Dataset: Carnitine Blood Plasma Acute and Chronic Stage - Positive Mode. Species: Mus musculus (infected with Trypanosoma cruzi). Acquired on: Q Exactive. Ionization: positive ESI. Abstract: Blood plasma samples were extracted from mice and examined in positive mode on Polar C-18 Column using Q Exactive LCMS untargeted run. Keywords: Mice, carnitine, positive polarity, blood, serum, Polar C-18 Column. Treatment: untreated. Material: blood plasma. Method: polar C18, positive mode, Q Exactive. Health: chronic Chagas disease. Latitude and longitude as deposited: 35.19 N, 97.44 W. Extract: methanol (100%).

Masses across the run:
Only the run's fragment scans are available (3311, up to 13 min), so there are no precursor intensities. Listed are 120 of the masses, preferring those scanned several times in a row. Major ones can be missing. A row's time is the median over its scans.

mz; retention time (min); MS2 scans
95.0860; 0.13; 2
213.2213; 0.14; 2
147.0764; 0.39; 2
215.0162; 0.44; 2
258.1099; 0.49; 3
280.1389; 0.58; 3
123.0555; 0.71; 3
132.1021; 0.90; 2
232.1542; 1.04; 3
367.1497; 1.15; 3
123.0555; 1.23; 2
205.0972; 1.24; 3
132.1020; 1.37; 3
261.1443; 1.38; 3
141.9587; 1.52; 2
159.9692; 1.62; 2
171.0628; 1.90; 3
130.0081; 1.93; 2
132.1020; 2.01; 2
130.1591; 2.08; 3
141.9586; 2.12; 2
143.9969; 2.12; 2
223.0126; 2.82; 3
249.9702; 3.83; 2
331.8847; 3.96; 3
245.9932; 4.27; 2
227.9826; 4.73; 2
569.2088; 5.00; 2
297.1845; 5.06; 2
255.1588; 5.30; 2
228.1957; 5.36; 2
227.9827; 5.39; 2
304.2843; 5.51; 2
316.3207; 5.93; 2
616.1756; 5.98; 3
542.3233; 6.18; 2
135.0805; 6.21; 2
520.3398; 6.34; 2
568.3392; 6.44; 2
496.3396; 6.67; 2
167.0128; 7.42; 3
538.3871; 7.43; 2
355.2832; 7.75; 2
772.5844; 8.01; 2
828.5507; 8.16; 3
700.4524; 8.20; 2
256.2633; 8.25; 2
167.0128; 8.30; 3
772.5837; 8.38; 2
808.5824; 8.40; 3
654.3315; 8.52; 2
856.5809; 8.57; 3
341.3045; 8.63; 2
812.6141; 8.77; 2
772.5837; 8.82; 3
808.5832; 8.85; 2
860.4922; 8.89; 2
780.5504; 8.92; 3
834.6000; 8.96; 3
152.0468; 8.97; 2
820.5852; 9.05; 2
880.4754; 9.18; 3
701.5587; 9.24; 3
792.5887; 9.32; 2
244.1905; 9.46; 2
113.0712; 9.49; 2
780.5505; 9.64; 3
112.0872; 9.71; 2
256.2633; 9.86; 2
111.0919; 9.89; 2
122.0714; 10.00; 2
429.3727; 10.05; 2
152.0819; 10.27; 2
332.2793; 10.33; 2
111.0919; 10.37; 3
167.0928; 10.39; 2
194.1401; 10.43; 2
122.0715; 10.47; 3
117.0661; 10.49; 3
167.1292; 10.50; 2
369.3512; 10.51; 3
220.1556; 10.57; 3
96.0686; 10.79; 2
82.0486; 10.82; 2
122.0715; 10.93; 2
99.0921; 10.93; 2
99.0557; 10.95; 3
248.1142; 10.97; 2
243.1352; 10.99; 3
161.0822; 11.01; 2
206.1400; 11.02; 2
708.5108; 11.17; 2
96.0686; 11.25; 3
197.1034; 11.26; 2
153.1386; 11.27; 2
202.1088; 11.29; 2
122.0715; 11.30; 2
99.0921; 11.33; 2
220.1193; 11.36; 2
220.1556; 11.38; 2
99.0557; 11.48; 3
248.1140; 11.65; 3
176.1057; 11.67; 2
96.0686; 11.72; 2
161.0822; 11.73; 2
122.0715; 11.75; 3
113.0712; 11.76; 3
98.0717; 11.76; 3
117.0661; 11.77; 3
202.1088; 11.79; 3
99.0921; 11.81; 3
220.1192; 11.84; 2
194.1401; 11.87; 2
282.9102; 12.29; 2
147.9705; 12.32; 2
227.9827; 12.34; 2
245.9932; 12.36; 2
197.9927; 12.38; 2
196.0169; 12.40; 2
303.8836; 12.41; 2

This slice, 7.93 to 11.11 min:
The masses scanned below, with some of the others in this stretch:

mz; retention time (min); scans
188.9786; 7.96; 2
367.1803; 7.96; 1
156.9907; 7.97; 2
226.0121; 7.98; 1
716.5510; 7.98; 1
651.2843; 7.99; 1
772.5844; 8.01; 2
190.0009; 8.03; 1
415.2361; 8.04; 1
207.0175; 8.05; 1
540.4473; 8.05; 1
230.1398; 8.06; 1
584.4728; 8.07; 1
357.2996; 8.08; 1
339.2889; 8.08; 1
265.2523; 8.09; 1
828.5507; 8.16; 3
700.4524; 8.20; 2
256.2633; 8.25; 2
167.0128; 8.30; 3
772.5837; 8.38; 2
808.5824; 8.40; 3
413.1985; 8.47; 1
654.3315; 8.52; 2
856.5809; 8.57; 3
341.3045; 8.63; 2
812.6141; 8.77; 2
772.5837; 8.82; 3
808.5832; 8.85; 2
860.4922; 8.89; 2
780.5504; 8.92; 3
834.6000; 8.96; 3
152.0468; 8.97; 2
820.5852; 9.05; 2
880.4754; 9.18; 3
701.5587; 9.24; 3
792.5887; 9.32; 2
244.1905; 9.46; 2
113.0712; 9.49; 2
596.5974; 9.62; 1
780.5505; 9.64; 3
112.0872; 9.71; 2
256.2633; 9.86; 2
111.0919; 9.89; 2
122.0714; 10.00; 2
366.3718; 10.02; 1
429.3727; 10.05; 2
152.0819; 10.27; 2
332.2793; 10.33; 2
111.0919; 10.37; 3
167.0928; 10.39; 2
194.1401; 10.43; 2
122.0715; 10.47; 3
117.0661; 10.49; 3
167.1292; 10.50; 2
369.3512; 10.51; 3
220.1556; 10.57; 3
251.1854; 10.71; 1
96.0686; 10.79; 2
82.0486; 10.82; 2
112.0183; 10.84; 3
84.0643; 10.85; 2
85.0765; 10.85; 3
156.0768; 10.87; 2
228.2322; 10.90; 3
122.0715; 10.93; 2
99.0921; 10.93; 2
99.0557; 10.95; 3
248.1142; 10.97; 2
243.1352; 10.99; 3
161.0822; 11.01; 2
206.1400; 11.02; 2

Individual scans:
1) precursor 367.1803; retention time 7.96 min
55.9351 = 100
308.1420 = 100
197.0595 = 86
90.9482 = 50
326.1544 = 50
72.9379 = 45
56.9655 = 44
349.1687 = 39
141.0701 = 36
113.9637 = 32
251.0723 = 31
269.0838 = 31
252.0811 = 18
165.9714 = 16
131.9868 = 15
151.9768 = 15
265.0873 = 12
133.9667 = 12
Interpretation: Probably not a sample metabolite as such: iron adduct ion, FeC18H33NO3+.

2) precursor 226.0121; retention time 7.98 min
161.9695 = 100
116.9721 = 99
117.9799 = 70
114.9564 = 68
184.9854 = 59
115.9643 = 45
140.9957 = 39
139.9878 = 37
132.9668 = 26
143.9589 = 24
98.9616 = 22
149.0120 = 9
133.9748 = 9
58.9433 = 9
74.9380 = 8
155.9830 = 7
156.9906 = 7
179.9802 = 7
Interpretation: Reads as inorganic or metal-containing ion.

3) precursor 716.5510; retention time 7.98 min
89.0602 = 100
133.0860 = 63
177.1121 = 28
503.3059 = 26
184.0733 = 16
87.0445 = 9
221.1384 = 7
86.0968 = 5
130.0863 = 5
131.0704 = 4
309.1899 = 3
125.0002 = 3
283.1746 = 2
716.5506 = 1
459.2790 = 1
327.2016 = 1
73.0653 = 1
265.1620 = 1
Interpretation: C36H78NO12+; most likely C36H74O12 as [M+NH4]+. No structure assigned. Class: Organooxygen compounds.
Candidates for C36H74O12 [M+NH4]+, with the chance of each: CCCCCCCCCCCCCCOCCOCCOCCOCCOCCOCCOCCOCCOCCOCCOCCO, p=0.46 | not listed, p=0.54
Annotated peaks: 716.5506: precursor | 503.3059: C22H47O12+ | 221.1384: C10H21O5+ | 177.1121: C8H17O4+ | 133.0860: C6H13O3+ | 89.0602: C4H9O2+ | 87.0445: C4H7O2+

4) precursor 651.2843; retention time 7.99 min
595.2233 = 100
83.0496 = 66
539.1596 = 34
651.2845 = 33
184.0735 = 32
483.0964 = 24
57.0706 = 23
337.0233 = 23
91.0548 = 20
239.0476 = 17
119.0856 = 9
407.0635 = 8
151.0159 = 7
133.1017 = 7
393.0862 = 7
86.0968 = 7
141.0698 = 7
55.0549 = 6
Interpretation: Losses from the precursor: C4H8 to 595.2233. Fragments with one fitting formula: 141.0698 C11H9+, 133.1017 C10H13+, 119.0856 C9H11+, 91.0548 C7H7+, 86.0968 C5H12N+, 83.0496 C5H7O+, 57.0706 C4H9+, 55.0549 C4H7+. Possible markers: 91.0548 (benzyl or tropylium). Tentative formulas, best first: C40H40N2NaO5+, score 0.11. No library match.

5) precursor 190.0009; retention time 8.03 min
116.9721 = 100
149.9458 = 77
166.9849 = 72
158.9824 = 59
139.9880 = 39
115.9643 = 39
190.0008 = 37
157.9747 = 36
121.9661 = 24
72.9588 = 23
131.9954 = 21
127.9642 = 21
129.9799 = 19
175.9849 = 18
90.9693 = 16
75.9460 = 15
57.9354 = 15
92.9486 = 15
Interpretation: Reads as inorganic or metal-containing ion.

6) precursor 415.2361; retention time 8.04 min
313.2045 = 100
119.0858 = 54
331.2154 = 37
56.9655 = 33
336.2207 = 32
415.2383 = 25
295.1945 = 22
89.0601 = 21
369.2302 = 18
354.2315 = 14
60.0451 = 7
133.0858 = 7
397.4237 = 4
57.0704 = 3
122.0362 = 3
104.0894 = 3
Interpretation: Fragments with one fitting formula: 119.0858 C9H11+, 89.0601 C4H9O2+, 60.0451 C2H6NO+. Possible markers: 89.0601 (polyethylene glycol unit). No formula scored well. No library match.

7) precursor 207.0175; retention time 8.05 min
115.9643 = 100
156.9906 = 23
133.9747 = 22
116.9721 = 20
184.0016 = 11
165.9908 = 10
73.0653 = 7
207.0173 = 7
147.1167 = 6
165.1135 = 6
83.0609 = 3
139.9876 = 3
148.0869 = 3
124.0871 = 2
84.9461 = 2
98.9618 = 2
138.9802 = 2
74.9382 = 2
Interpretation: Reads as inorganic or metal-containing ion.

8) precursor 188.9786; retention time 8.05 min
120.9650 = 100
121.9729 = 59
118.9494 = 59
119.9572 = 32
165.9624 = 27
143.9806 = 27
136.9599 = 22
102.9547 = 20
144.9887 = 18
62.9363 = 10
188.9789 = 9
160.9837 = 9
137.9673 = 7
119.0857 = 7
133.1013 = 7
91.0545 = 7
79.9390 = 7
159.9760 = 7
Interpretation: Reads as inorganic or metal-containing ion.

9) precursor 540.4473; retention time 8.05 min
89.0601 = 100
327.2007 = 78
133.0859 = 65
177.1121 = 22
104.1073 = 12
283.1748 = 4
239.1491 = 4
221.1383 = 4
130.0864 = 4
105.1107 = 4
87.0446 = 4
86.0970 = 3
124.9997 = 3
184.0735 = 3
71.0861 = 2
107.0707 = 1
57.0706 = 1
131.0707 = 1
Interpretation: [M+NH4]+ of C28H58O8; a weak lead is CCCCCCCCCCCCCCOCCOCCOCCOCCOCCOCCOCCO or something close to it. Class: Organooxygen compounds.
Annotated peaks: 327.2007: C14H31O8+ | 283.1748: C12H27O7+ | 239.1491: C10H23O6+

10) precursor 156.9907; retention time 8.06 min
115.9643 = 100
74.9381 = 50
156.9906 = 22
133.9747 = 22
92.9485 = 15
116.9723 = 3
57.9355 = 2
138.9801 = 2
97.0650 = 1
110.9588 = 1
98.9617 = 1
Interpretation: Reads as inorganic or metal-containing ion.

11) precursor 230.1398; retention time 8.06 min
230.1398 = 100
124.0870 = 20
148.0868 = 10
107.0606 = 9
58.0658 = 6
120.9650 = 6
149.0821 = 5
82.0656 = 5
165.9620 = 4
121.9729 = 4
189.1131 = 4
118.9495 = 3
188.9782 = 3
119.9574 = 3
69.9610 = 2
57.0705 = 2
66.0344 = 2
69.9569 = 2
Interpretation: Best ion formula, uncertain: C12H16N5+.
Annotated peaks: 230.1398: precursor | 189.1131: C10H13N4+ (C2H3N lost) | 149.0821: C7H9N4+ (C5H7N lost) | 148.0868: C8H10N3+ (C4H6N2 lost) | 124.0870: C6H10N3+ (C6H6N2 lost) | 107.0606: C6H7N2+ (C6H9N3 lost) | 82.0656: C5H8N+ (C7H8N4 lost) | 66.0344: C4H4N+ (C8H12N4 lost) | 58.0658: C3H8N+ (C9H8N4 lost) | 57.0705: C4H9+ (C8H7N5 lost)

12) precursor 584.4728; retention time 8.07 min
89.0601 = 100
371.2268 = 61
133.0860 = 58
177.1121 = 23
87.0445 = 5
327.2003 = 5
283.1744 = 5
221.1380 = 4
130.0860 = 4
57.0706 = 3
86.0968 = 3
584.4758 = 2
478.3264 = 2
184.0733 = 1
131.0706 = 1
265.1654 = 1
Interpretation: [M+NH4]+ of C30H62O9; a weak lead is CCCCCCCCCCCCCCOCCOCCOCCOCCOCCOCCOCCOCCO or something close to it.
Annotated peaks: 584.4758: precursor | 371.2268: C16H35O9+ | 177.1121: C8H17O4+ | 133.0860: C6H13O3+ | 89.0601: C4H9O2+ | 87.0445: C4H7O2+

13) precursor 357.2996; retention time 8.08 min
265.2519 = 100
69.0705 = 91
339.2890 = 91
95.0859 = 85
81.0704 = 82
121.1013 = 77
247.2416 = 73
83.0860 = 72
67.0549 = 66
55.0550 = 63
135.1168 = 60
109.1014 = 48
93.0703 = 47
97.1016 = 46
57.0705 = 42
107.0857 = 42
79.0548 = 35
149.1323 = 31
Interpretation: Ion formula C21H41O4+; adduct and structure open. Class: Glycerolipids.
Annotated peaks: 339.2890: C21H39O3+ (H2O lost) | 247.2416: C18H31+ | 149.1323: C11H17+ | 135.1168: C10H15+ | 121.1013: C9H13+ | 109.1014: C8H13+ | 107.0857: C8H11+ | 97.1016: C7H13+ | 95.0859: C7H11+ | 93.0703: C7H9+ | 83.0860: C6H11+ | 81.0704: C6H9+ | 79.0548: C6H7+ | 69.0705: C5H9+ | 67.0549: C5H7+ | 57.0705: C4H9+ | 55.0550: C4H7+

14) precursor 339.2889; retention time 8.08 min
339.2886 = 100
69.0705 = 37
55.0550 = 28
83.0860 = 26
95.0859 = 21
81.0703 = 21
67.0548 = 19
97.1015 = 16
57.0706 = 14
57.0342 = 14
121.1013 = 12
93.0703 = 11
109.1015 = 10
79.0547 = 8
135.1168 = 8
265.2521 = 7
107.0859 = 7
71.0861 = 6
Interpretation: Ion formula C21H39O3+; adduct and structure open. May be an in-source fragment.
Annotated peaks: 339.2886: precursor | 265.2521: C18H33O+ (C3H6O2 lost) | 135.1168: C10H15+ | 121.1013: C9H13+ | 109.1015: C8H13+ | 107.0859: C8H11+ | 97.1015: C7H13+ | 95.0859: C7H11+ | 93.0703: C7H9+ | 83.0860: C6H11+ | 81.0703: C6H9+ | 79.0547: C6H7+ | 71.0861: C5H11+ | 69.0705: C5H9+ | 67.0548: C5H7+ | 57.0706: C4H9+ | 57.0342: C3H5O+ | 55.0550: C4H7+

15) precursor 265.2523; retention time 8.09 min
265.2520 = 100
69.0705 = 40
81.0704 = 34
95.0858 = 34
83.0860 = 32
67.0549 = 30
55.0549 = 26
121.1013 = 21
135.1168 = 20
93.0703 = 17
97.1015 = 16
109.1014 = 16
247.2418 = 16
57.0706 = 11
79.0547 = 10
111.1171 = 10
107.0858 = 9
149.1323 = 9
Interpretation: Ion formula C18H33O+; adduct and structure open.
Annotated peaks: 265.2520: precursor | 247.2418: C18H31+ (H2O lost) | 149.1323: C11H17+ (C7H16O lost) | 135.1168: C10H15+ (C8H18O lost) | 121.1013: C9H13+ (C9H20O lost) | 111.1171: C8H15+ (C10H18O lost) | 109.1014: C8H13+ (C10H20O lost) | 107.0858: C8H11+ (C10H22O lost) | 97.1015: C7H13+ (C11H20O lost) | 95.0858: C7H11+ (C11H22O lost) | 93.0703: C7H9+ (C11H24O lost) | 83.0860: C6H11+ (C12H22O lost) | 81.0704: C6H9+ (C12H24O lost) | 79.0547: C6H7+ (C12H26O lost) | 69.0705: C5H9+ (C13H24O lost) | 67.0549: C5H7+ (C13H26O lost) | 57.0706: C4H9+ | 55.0549: C4H7+

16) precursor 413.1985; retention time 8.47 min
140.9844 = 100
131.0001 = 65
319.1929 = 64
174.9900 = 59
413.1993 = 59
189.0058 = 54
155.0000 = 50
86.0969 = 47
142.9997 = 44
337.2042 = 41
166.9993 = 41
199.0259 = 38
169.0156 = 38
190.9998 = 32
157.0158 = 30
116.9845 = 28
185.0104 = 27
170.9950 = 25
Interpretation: Fragments with one fitting formula: 86.0969 C5H12N+. Possible markers: 86.0969 (leucine or isoleucine immonium). No formula scored well. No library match.

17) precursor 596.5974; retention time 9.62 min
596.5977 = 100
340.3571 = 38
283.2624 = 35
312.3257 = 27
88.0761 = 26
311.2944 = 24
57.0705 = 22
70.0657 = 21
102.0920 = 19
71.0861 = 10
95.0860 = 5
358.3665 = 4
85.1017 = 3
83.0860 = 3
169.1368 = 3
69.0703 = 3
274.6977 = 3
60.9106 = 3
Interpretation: Ion formula C38H78NO3+; adduct and structure open.
Annotated peaks: 596.5977: precursor | 340.3571: C22H46NO+ | 312.3257: C20H42NO+ | 311.2944: C20H39O2+ | 95.0860: C7H11+ | 85.1017: C6H13+ | 83.0860: C6H11+ | 71.0861: C5H11+ | 69.0703: C5H9+ | 57.0705: C4H9+

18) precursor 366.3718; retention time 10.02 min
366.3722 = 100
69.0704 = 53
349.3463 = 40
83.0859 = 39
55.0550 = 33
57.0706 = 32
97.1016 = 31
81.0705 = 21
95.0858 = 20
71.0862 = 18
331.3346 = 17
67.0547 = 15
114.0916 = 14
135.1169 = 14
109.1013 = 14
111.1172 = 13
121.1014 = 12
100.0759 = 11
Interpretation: C24H48NO+; most likely C24H47NO as [M+H]+. No structure assigned. Class: Fatty Acyls.
Annotated peaks: 366.3722: precursor | 349.3463: C24H45O+ (NH3 lost) | 135.1169: C10H15+ | 121.1014: C9H13+ | 114.0916: C6H12NO+ | 111.1172: C8H15+ | 109.1013: C8H13+ | 100.0759: C5H10NO+ | 97.1016: C7H13+ | 95.0858: C7H11+ | 83.0859: C6H11+ | 81.0705: C6H9+ | 71.0862: C5H11+ | 69.0704: C5H9+ | 67.0547: C5H7+ | 57.0706: C4H9+ | 55.0550: C4H7+

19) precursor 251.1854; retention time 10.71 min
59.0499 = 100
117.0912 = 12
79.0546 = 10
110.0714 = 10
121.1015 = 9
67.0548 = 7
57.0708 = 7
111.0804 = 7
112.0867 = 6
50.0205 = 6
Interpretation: C12H27O5+; most likely C12H26O5 as [M+H]+. No structure assigned. Class: Organooxygen compounds.
Candidates for C12H26O5 [M+H]+, with the chance of each: Tetrapropylene glycol, CC(O)COC(C)COC(C)COC(C)CO, p=0.54 | CC(O)COCC(C)OC(C)COCC(C)O, p=0.07 | 1-[2-[2-(2-hydroxypropoxy)propoxy]propoxy]propan-2-ol, CC(O)COCC(C)OCC(C)OCC(C)O, p=0.06 | 3-[3-[3-(3-hydroxypropoxy)propoxy]propoxy]propan-1-ol, OCCCOCCCOCCCOCCCO, p=0.04 | not listed, p=0.29
Annotated peaks: 121.1015: C9H13+ | 117.0912: C6H13O2+ (C6H14O3 lost) | 111.0804: C7H11O+ | 79.0546: C6H7+ | 67.0548: C5H7+ | 59.0499: C3H7O+ (C9H20O4 lost) | 57.0708: C4H9+ (C8H18O5 lost)

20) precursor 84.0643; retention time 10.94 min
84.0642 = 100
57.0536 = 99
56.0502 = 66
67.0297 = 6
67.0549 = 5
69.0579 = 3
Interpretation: Losses from the precursor: HCN to 57.0536. No formula scored well. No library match.

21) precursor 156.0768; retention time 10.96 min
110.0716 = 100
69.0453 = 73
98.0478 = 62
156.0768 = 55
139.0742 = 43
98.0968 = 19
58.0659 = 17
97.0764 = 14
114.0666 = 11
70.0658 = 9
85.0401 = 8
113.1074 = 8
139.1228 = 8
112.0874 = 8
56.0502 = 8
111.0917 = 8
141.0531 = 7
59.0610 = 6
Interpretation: Likely histidine, NC(Cc1c[nH]cn1)C(=O)O (C6H9N3O2, [M+H]+).
Candidates for C6H9N3O2 [M+H]+, with the chance of each: histidine, NC(Cc1c[nH]cn1)C(=O)O, p=0.76 | not listed, p=0.24
Annotated peaks: 156.0768: precursor | 139.0742: C6H9N3O+• | 114.0666: C4H8N3O+ (C2H2O lost) | 112.0874: C5H10N3+ (CO2 lost) | 110.0716: C5H8N3+ histidine immonium | 97.0764: C5H9N2+ (CHNO2 lost) | 85.0401: C3H5N2O+ (C3H5NO lost) | 70.0658: C4H8N+ (C2H2N2O2 lost) | 69.0453: C3H5N2+ (C3H5NO2 lost) | 59.0610: C2H7N2+ (C4H3NO2 lost) | 58.0659: C3H8N+ (C3H2N2O2 lost) | 56.0502: C3H6N+ (C3H4N2O2 lost)

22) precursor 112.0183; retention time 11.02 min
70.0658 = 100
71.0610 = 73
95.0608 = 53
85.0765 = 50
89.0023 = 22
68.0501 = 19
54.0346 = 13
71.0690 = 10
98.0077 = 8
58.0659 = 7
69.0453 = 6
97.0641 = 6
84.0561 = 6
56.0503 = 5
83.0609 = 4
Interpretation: No formula scored well. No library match.

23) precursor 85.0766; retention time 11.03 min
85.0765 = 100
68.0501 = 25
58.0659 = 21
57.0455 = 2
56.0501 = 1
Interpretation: C4H9N2+; most likely C4H8N2 as [M+H]+. No structure assigned.
Candidates for C4H8N2 [M+H]+, with the chance of each: 4-aminobutanenitrile, N#CCCCN, p=0.11 | 2-methylpropane-1,3-diimine, CC(C=N)C=N, p=0.04 | not listed, p=0.85
Annotated peaks: 85.0765: precursor | 68.0501: C4H6N+ (NH3 lost) | 58.0659: C3H8N+ (HCN lost) | 57.0455: C2H5N2+ (C2H4 lost)

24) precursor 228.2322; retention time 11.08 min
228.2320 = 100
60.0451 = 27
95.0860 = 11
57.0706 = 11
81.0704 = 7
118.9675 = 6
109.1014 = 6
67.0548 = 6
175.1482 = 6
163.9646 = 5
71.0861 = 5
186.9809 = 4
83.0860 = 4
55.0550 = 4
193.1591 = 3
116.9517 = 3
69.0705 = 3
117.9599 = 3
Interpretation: C14H30NO+; most likely C14H29NO as [M+H]+. No structure assigned.
Candidates for C14H29NO [M+H]+, with the chance of each: Tetradecanamide, CCCCCCCCCCCCCC(N)=O, p=0.15 | N-dodecylacetamide, CCCCCCCCCCCCNC(C)=O, p=0.07 | not listed, p=0.78
Annotated peaks: 228.2320: precursor | 109.1014: C8H13+ | 95.0860: C7H11+ | 83.0860: C6H11+ (C8H19NO lost) | 81.0704: C6H9+ | 71.0861: C5H11+ (C9H19NO lost) | 69.0705: C5H9+ (C9H21NO lost) | 67.0548: C5H7+ | 60.0451: C2H6NO+ (C12H24 lost) | 57.0706: C4H9+ (C10H21NO lost) | 55.0550: C4H7+ (C10H23NO lost)

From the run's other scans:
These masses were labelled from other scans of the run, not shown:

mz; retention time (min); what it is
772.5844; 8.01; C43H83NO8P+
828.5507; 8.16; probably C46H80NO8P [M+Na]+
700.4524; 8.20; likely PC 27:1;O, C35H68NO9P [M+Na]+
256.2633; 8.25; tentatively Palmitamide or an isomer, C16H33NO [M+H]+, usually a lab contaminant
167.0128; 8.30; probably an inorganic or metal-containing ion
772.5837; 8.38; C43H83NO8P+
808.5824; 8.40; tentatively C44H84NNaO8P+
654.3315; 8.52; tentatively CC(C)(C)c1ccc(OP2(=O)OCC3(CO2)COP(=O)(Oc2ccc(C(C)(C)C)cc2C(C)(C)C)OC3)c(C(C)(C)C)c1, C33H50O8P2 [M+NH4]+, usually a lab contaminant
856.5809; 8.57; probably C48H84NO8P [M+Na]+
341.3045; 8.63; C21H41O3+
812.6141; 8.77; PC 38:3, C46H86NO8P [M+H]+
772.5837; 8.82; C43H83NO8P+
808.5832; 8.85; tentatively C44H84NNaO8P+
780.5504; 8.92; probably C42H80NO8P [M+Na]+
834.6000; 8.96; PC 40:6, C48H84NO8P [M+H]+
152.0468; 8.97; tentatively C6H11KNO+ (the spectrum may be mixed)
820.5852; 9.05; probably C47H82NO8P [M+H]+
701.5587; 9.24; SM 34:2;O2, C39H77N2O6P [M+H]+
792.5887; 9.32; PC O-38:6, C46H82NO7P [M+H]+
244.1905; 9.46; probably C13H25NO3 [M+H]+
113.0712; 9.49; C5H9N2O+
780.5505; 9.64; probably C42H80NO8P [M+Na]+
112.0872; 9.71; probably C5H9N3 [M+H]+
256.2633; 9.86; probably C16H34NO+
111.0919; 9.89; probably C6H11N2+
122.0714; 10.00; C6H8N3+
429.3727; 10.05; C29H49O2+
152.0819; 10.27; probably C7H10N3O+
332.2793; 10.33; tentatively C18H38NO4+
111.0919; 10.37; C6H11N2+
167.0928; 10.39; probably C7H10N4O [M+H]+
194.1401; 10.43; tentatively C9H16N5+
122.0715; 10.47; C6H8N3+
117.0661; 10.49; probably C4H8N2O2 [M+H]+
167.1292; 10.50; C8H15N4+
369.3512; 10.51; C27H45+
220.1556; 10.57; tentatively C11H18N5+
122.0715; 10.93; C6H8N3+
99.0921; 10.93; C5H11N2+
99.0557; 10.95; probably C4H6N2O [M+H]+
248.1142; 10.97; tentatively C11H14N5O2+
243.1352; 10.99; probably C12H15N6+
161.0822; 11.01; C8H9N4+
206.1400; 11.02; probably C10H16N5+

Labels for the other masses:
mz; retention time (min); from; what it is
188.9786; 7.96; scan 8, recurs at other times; probably an inorganic or metal-containing ion (perhaps background, or a peak's tail)
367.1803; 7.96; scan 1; probably an iron adduct ion
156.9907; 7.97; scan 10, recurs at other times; probably an inorganic or metal-containing ion (perhaps background, or a peak's tail)
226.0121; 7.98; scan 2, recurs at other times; probably an inorganic or metal-containing ion (perhaps background, or a peak's tail)
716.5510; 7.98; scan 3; probably C36H74O12 [M+NH4]+, in a PEG-type series, so probably a contaminant
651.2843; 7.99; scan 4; unknown
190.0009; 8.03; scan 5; probably an inorganic or metal-containing ion
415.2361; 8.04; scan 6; unknown
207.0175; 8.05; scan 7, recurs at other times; probably an inorganic or metal-containing ion (perhaps background, or a peak's tail)
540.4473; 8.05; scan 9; tentatively CCCCCCCCCCCCCCOCCOCCOCCOCCOCCOCCOCCO or an isomer, C28H58O8 [M+NH4]+, usually a lab contaminant
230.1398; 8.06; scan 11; tentatively C12H16N5+
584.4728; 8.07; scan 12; tentatively CCCCCCCCCCCCCCOCCOCCOCCOCCOCCOCCOCCOCCO or an isomer, C30H62O9 [M+NH4]+, usually a lab contaminant
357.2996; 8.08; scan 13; C21H41O4+
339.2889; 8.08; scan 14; C21H39O3+
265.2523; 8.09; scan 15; C18H33O+
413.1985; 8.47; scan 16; unknown
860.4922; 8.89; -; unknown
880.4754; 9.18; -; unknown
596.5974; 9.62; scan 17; C38H78NO3+
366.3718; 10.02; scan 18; probably C24H47NO [M+H]+
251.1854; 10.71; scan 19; probably C12H26O5 [M+H]+
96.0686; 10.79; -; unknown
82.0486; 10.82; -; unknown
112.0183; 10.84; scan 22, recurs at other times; unknown (perhaps background, or a peak's tail)
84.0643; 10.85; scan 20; unknown
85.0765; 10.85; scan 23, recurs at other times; probably C4H8N2 [M+H]+ (perhaps background, or a peak's tail)
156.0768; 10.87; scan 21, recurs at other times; likely histidine, C6H9N3O2 [M+H]+ (perhaps background, or a peak's tail)
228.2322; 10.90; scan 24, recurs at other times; probably C14H29NO [M+H]+ (perhaps background, or a peak's tail)